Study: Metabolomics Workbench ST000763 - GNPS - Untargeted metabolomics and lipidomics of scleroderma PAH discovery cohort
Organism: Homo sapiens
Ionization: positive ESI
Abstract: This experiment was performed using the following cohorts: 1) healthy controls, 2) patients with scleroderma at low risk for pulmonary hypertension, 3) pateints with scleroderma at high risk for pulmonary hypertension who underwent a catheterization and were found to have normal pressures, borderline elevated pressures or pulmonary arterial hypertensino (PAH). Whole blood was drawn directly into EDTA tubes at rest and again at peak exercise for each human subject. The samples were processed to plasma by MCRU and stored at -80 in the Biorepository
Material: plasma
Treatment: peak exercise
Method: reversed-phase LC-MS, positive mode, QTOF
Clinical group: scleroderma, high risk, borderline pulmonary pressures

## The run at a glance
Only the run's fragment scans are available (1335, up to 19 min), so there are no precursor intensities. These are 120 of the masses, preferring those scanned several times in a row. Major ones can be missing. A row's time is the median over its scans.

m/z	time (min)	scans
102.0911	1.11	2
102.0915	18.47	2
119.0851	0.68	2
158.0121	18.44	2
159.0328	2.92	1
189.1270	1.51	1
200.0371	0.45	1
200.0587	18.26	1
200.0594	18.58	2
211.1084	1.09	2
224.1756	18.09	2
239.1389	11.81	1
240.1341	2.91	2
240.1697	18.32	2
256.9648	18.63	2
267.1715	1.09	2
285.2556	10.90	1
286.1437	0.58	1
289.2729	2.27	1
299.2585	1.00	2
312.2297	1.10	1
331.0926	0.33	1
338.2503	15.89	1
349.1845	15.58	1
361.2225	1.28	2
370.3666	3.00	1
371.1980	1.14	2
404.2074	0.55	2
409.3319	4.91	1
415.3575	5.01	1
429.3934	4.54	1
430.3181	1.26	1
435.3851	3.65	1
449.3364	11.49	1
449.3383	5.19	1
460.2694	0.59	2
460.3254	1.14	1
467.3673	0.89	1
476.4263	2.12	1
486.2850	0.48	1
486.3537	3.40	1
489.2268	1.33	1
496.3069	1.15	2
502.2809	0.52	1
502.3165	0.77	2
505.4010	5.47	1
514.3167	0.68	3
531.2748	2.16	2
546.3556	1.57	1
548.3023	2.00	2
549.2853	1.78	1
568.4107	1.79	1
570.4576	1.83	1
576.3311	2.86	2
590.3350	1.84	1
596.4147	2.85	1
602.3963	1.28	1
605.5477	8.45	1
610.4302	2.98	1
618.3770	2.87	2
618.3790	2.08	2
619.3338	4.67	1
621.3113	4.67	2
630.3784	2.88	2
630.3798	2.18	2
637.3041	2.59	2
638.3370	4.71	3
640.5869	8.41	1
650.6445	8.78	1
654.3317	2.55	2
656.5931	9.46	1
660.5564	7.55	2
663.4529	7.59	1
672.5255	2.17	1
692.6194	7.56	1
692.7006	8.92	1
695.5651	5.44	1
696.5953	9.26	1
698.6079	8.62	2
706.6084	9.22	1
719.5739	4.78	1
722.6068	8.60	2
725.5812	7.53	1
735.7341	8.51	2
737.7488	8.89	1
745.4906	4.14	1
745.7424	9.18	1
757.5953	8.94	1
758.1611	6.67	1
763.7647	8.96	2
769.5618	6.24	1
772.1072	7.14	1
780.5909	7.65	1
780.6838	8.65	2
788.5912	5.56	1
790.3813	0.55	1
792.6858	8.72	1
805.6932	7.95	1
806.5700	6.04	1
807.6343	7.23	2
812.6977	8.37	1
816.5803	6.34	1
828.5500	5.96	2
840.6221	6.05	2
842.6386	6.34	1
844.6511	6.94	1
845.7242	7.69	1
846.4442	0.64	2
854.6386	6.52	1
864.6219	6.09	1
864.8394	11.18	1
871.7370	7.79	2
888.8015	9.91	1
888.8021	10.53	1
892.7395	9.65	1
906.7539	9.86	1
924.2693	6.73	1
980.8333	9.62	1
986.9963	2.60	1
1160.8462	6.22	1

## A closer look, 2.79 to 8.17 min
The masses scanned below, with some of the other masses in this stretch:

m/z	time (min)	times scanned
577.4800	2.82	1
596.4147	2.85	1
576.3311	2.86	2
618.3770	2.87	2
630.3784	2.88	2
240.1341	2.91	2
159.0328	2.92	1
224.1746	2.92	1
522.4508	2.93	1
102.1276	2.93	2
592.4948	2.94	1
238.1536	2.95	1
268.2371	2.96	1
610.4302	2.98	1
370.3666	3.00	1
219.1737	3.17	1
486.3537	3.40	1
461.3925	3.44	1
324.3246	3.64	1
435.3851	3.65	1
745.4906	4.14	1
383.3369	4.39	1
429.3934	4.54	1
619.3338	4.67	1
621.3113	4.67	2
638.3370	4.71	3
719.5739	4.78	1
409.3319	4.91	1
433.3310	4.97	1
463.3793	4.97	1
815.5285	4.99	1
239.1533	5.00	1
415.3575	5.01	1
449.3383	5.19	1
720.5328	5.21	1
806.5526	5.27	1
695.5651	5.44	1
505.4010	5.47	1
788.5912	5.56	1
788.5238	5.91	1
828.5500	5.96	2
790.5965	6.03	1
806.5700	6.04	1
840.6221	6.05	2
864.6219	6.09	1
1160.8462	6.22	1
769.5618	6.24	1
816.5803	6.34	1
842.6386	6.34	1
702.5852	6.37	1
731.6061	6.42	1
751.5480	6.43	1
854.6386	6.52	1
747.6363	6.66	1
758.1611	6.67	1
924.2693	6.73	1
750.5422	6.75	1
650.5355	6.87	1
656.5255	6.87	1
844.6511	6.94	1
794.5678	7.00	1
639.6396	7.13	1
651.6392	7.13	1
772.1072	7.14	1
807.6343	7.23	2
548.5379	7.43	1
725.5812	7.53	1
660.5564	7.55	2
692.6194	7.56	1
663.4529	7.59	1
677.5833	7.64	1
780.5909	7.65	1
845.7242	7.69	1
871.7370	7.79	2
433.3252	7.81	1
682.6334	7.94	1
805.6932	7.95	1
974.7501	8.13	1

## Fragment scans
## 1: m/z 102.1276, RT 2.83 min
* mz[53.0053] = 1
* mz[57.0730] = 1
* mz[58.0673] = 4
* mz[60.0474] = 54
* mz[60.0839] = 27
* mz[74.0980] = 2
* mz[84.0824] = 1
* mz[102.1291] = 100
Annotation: Tentative composition C6H16N+.

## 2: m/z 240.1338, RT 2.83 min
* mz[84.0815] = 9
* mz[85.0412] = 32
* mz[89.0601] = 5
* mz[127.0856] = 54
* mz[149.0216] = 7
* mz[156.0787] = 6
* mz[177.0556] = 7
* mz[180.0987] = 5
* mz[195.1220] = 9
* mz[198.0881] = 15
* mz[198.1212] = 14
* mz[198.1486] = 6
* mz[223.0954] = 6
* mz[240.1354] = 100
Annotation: Precursor loses C3H6 to 198.0881. Fragments with one fitting formula: 89.0601 C4H9O2+, 84.0815 C5H10N+.

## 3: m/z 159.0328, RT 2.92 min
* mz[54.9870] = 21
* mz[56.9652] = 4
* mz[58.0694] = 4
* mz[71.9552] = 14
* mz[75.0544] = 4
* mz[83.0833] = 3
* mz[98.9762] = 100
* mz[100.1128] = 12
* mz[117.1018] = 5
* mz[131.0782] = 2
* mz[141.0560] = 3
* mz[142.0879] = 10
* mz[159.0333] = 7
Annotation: Reads as inorganic or metal-containing ion.

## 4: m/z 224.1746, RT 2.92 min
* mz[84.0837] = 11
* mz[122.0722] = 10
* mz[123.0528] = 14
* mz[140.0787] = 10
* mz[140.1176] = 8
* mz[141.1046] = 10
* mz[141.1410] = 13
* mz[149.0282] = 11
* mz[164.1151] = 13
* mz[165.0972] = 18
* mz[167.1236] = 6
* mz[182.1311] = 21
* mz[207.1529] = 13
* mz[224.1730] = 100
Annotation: Fragments with one fitting formula: 140.1176 C7H14N3+.

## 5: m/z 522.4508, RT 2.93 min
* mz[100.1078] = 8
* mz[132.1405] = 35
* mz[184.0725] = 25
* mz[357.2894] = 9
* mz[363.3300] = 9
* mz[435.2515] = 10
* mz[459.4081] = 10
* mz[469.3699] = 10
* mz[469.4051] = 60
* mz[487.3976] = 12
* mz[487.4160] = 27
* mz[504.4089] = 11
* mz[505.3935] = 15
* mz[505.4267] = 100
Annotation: Precursor loses NH3 to 505.4267, H2O + NH3 to 487.4160.

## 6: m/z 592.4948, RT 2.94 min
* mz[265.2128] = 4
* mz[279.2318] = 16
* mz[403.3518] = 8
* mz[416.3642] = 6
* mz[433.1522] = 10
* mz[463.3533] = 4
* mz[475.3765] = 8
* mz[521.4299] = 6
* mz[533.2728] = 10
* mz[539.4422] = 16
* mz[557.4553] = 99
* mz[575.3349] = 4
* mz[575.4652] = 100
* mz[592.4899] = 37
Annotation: Tentative composition C36H66NO5+. This scan alone may not settle the call.
Peak assignments: 279.2318 C18H31O2+ | 475.3765 C30H51O4+ | 557.4553 C36H61O4+ (loss of H2O + NH3) | 575.4652 C36H63O5+ (loss of NH3) | 592.4899 C36H66NO5+ precursor

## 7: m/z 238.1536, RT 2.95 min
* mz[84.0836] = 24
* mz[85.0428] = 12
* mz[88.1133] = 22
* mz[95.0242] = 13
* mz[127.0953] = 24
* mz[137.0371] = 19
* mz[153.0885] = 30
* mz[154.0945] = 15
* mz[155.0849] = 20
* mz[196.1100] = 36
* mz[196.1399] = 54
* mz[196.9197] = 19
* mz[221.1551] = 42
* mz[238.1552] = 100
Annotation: Tentative composition C12H20N3O2+. This scan alone may not settle the call.

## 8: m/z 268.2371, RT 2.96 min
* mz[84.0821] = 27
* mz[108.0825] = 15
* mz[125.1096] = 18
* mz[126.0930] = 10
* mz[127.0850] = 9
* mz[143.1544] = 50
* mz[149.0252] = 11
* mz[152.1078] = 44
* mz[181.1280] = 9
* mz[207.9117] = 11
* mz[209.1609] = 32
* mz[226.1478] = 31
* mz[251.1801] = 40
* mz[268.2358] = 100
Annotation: Fragments with one fitting formula: 143.1544 C8H19N2+.

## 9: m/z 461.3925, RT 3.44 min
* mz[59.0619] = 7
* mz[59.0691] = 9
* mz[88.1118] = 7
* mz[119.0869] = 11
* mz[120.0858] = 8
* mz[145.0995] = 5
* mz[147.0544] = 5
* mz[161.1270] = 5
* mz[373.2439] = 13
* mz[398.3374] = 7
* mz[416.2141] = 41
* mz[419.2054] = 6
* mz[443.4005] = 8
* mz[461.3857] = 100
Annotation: Fragments with one fitting formula: 88.1118 C5H14N+.

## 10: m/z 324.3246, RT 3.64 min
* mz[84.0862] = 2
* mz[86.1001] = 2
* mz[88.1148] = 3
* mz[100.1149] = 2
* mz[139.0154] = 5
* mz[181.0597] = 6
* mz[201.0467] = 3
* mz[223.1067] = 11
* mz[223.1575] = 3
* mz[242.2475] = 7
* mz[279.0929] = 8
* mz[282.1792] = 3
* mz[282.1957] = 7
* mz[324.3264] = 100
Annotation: Ion formula C21H42NO+; adduct and structure open. May be an in-source fragment.

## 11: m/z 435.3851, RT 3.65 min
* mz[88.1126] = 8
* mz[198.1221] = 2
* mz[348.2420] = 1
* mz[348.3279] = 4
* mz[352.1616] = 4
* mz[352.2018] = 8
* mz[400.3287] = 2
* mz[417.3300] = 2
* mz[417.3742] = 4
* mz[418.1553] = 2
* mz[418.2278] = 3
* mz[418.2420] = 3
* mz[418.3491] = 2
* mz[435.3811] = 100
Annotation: Precursor loses H2O to 417.3742. Fragments with one fitting formula: 88.1126 C5H14N+.

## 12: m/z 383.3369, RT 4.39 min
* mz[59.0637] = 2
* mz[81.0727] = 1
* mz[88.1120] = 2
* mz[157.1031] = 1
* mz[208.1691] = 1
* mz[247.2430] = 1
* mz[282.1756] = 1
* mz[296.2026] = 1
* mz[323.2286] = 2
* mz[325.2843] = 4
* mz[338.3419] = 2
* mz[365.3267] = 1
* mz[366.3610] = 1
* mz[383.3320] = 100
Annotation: Precursor loses H2O to 365.3267. Fragments with one fitting formula: 88.1120 C5H14N+.

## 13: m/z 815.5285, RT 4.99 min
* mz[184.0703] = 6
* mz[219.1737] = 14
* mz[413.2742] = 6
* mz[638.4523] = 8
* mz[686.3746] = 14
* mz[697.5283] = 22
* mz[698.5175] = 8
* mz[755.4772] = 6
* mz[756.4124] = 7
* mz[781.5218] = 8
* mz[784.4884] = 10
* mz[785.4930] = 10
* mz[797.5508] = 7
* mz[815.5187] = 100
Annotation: Precursor loses CH5N to 784.4884.

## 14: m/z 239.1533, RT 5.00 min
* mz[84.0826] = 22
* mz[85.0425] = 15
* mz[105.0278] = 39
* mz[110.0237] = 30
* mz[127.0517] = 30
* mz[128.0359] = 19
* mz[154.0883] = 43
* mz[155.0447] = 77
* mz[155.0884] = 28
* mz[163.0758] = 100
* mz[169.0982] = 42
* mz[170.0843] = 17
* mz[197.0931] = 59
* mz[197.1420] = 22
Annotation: Precursor loses C2H2O to 197.1420.

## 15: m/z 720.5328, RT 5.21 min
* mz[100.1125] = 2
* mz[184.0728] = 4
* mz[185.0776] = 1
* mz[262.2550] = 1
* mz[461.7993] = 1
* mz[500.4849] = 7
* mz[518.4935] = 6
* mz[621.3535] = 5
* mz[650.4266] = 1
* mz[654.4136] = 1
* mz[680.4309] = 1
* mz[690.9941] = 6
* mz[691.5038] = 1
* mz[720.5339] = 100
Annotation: Fragments with one fitting formula: 100.1125 C6H14N+.

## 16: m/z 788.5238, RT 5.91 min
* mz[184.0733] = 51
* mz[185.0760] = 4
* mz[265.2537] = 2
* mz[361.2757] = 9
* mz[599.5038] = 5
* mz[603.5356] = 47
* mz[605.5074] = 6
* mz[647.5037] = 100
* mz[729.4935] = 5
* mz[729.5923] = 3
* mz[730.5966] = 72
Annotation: Ion formula C45H75NO8P+; adduct and structure open. Class: Glycerophospholipids.
Peak assignments: 184.0733 C5H15NO4P+ | 361.2757 C23H37O3+ | 599.5038 C39H67O4+ | 603.5356 C39H71O4+ | 605.5074 C38H70O3P+ | 647.5037 C43H67O4+

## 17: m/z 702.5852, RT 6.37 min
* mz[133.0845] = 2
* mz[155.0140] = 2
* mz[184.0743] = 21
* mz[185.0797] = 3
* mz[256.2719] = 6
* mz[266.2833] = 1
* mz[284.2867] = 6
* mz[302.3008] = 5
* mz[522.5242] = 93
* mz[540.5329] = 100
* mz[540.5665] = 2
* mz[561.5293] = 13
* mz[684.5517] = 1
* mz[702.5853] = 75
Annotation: Probably HexCer 34:0;O2, C40H79NO8, as [M+H]+.
Peak assignments: 522.5242 C34H68NO2+ | 540.5329 C34H70NO3+ | 702.5853 C40H80NO8+ precursor

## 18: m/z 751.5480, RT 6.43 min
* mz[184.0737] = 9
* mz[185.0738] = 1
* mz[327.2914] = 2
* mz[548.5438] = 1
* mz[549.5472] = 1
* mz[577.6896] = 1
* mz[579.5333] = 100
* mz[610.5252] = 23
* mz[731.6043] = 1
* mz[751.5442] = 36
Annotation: Ion formula C40H80O10P+; adduct and structure open. Class: Glycerophospholipids.
Peak assignments: 579.5333 C37H71O4+ | 751.5442 C40H80O10P+ precursor

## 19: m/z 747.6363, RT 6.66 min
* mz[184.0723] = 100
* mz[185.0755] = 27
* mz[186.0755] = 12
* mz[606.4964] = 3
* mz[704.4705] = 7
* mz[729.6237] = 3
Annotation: sphingomyelin; SM 37:0;O2; C42H87N2O6P; [M+H]+.

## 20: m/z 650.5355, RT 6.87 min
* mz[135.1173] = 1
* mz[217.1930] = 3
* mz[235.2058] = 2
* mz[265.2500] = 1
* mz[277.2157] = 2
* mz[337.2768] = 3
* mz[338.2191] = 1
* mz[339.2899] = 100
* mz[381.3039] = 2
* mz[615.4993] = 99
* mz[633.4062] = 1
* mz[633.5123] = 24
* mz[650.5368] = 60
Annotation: Tentative composition C39H72NO6+. Another ion of the same compound would help confirm this.
Peak assignments: 339.2899 C21H39O3+ | 615.4993 C39H67O5+ (loss of H2O + NH3) | 633.5123 C39H69O6+ (loss of NH3) | 650.5368 C39H72NO6+ precursor

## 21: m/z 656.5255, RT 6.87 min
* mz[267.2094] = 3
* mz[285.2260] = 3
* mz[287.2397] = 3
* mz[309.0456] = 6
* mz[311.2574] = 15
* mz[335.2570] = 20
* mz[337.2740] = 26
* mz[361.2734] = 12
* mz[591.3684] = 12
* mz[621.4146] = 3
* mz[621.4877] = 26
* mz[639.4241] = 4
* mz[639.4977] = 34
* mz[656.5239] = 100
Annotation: DG 38:7, C41H66O5, [M+NH4]+; diacylglycerol by its class-specific fragments.
Peak assignments: 267.2094 C20H27+ | 311.2574 C19H35O3+ | 335.2570 C21H35O3+ | 337.2740 C21H37O3+ | 361.2734 C23H37O3+ | 621.4877 C41H65O4+ (loss of H2O + NH3) | 639.4977 C41H67O5+ (loss of NH3) | 656.5239 C41H70NO5+ precursor

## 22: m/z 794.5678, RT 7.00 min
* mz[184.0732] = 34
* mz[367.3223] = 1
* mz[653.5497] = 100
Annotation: Ion formula C45H81NO8P+; adduct and structure open. Class: Glycerophospholipids.
Peak assignments: 184.0732 C5H15NO4P+ | 653.5497 C43H73O4+

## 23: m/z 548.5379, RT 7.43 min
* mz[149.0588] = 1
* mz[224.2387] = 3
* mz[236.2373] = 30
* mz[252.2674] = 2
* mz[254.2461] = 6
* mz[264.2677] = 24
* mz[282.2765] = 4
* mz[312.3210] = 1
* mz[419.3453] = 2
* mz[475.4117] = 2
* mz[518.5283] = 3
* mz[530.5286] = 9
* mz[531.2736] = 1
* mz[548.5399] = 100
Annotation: Ion formula C36H70NO2+; adduct and structure open. Class: Sphingolipids.
Peak assignments: 224.2387 C15H30N+ | 236.2373 C16H30N+ | 252.2674 C17H34N+ | 264.2677 C18H34N+ | 518.5283 C35H68NO+ (loss of CH2O) | 530.5286 C36H68NO+ (loss of H2O) | 548.5399 C36H70NO2+ precursor

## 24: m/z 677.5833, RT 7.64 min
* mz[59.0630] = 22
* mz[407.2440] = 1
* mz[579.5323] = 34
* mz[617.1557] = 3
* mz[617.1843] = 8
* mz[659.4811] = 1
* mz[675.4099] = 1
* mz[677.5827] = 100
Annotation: Ion formula C41H77N2O5+; adduct and structure open. Another ion of the same compound would help confirm this.
Peak assignments: 579.5323 C37H71O4+ (loss of C4H6N2O) | 677.5827 C41H77N2O5+ precursor

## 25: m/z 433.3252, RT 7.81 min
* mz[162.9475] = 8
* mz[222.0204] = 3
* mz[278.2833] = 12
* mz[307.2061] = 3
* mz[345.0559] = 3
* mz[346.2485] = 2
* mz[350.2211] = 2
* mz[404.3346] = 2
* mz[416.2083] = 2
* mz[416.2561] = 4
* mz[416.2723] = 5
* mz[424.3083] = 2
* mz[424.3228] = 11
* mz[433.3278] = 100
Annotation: No confident match or formula.

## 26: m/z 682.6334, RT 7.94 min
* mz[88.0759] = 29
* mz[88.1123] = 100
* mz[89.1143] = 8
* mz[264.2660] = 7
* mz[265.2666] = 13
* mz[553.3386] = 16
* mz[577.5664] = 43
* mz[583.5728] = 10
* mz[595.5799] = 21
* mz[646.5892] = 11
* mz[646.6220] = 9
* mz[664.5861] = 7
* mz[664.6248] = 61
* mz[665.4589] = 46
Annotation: Likely formula C42H83NO5 ([M+H]+, ion C42H84NO5+). Class: Sphingolipids.
Peak assignments: 88.0759 C4H10NO+ | 88.1123 C5H14N+ | 646.5892 C42H78O4+• | 664.6248 C42H82NO4+ (loss of H2O)

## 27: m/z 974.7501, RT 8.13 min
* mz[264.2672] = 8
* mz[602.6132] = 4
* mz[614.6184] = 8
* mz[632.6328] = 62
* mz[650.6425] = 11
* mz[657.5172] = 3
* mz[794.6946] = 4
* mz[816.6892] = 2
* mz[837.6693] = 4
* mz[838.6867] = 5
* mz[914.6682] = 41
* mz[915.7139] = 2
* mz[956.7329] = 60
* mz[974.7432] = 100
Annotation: C54H103NO13, [M+H]+: Hex2Cer 18:1;O2/24:0 or an isomer (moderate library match). (dihexosylceramide).
Peak assignments: 632.6328 C42H82NO2+ | 974.7432 C54H104NO13+ precursor

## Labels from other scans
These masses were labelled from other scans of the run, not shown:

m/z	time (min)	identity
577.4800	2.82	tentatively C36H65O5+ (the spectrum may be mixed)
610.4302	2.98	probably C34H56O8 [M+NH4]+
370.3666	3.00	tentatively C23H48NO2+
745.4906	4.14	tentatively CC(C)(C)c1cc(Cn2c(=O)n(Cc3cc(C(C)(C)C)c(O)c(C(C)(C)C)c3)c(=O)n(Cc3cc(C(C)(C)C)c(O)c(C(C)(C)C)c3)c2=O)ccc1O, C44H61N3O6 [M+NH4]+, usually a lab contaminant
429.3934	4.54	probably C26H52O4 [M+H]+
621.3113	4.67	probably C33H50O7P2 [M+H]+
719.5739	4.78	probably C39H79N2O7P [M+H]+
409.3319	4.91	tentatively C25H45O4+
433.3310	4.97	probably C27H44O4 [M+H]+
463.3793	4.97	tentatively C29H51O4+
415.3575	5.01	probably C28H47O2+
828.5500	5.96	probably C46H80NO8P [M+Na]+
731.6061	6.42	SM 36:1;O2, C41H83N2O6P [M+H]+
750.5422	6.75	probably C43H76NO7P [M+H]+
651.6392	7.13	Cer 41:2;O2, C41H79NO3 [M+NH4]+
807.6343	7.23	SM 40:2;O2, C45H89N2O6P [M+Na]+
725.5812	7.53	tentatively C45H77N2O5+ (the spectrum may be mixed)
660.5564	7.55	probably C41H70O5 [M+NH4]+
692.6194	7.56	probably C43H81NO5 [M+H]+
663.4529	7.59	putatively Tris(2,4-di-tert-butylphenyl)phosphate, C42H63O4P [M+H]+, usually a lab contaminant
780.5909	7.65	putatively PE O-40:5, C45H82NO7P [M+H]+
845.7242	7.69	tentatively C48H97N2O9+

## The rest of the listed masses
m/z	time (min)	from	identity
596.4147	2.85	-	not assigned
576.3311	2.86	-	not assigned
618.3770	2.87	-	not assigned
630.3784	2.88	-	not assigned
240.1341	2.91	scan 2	not assigned
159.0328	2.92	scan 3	probably an inorganic or metal-containing ion
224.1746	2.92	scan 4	not assigned
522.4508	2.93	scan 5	not assigned
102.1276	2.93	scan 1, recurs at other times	tentatively C6H16N+ (perhaps background, or a peak's tail)
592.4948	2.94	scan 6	tentatively C36H66NO5+
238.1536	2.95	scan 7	tentatively C12H20N3O2+
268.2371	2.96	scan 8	not assigned
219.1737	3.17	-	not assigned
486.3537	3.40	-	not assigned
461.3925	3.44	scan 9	not assigned
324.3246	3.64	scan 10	probably C21H42NO+
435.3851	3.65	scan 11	not assigned
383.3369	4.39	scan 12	not assigned
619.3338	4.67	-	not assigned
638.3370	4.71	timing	probably [M+NH4]+ of the molecule that gives 621.3113 (C33H50O7P2)
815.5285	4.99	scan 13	not assigned
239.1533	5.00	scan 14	not assigned
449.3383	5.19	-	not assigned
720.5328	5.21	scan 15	not assigned
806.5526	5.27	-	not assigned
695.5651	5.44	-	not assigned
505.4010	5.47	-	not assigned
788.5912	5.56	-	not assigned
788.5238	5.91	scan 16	C45H75NO8P+
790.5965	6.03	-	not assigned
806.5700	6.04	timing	probably [M+H]+ of the molecule that gives 828.5500 (C46H80NO8P)
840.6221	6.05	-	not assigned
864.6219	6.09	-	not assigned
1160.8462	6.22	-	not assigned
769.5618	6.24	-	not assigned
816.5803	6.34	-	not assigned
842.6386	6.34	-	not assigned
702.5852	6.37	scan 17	likely HexCer 34:0;O2, C40H79NO8 [M+H]+
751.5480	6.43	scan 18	C40H80O10P+
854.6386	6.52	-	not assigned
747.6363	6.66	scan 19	SM 37:0;O2, C42H87N2O6P [M+H]+
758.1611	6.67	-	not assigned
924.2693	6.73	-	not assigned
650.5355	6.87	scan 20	tentatively C39H72NO6+
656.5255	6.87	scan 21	DG 38:7, C41H66O5 [M+NH4]+
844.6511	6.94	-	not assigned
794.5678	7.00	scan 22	C45H81NO8P+
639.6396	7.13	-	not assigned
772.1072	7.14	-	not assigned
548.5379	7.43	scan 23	C36H70NO2+
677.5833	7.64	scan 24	probably C41H77N2O5+
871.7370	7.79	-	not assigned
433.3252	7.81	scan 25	not assigned
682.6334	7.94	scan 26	probably C42H83NO5 [M+H]+
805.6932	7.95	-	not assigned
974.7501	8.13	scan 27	tentatively Hex2Cer 18:1;O2/24:0 or an isomer, C54H103NO13 [M+H]+

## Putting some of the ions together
- At 4.67 min, 2 masses probably come from one molecule, C33H50O7P2: 621.3113 [M+H]+ and 638.3370 [M+NH4]+.
- At 5.96 min, 2 masses probably come from one molecule, C46H80NO8P: 828.5500 [M+Na]+ and 806.5700 [M+H]+.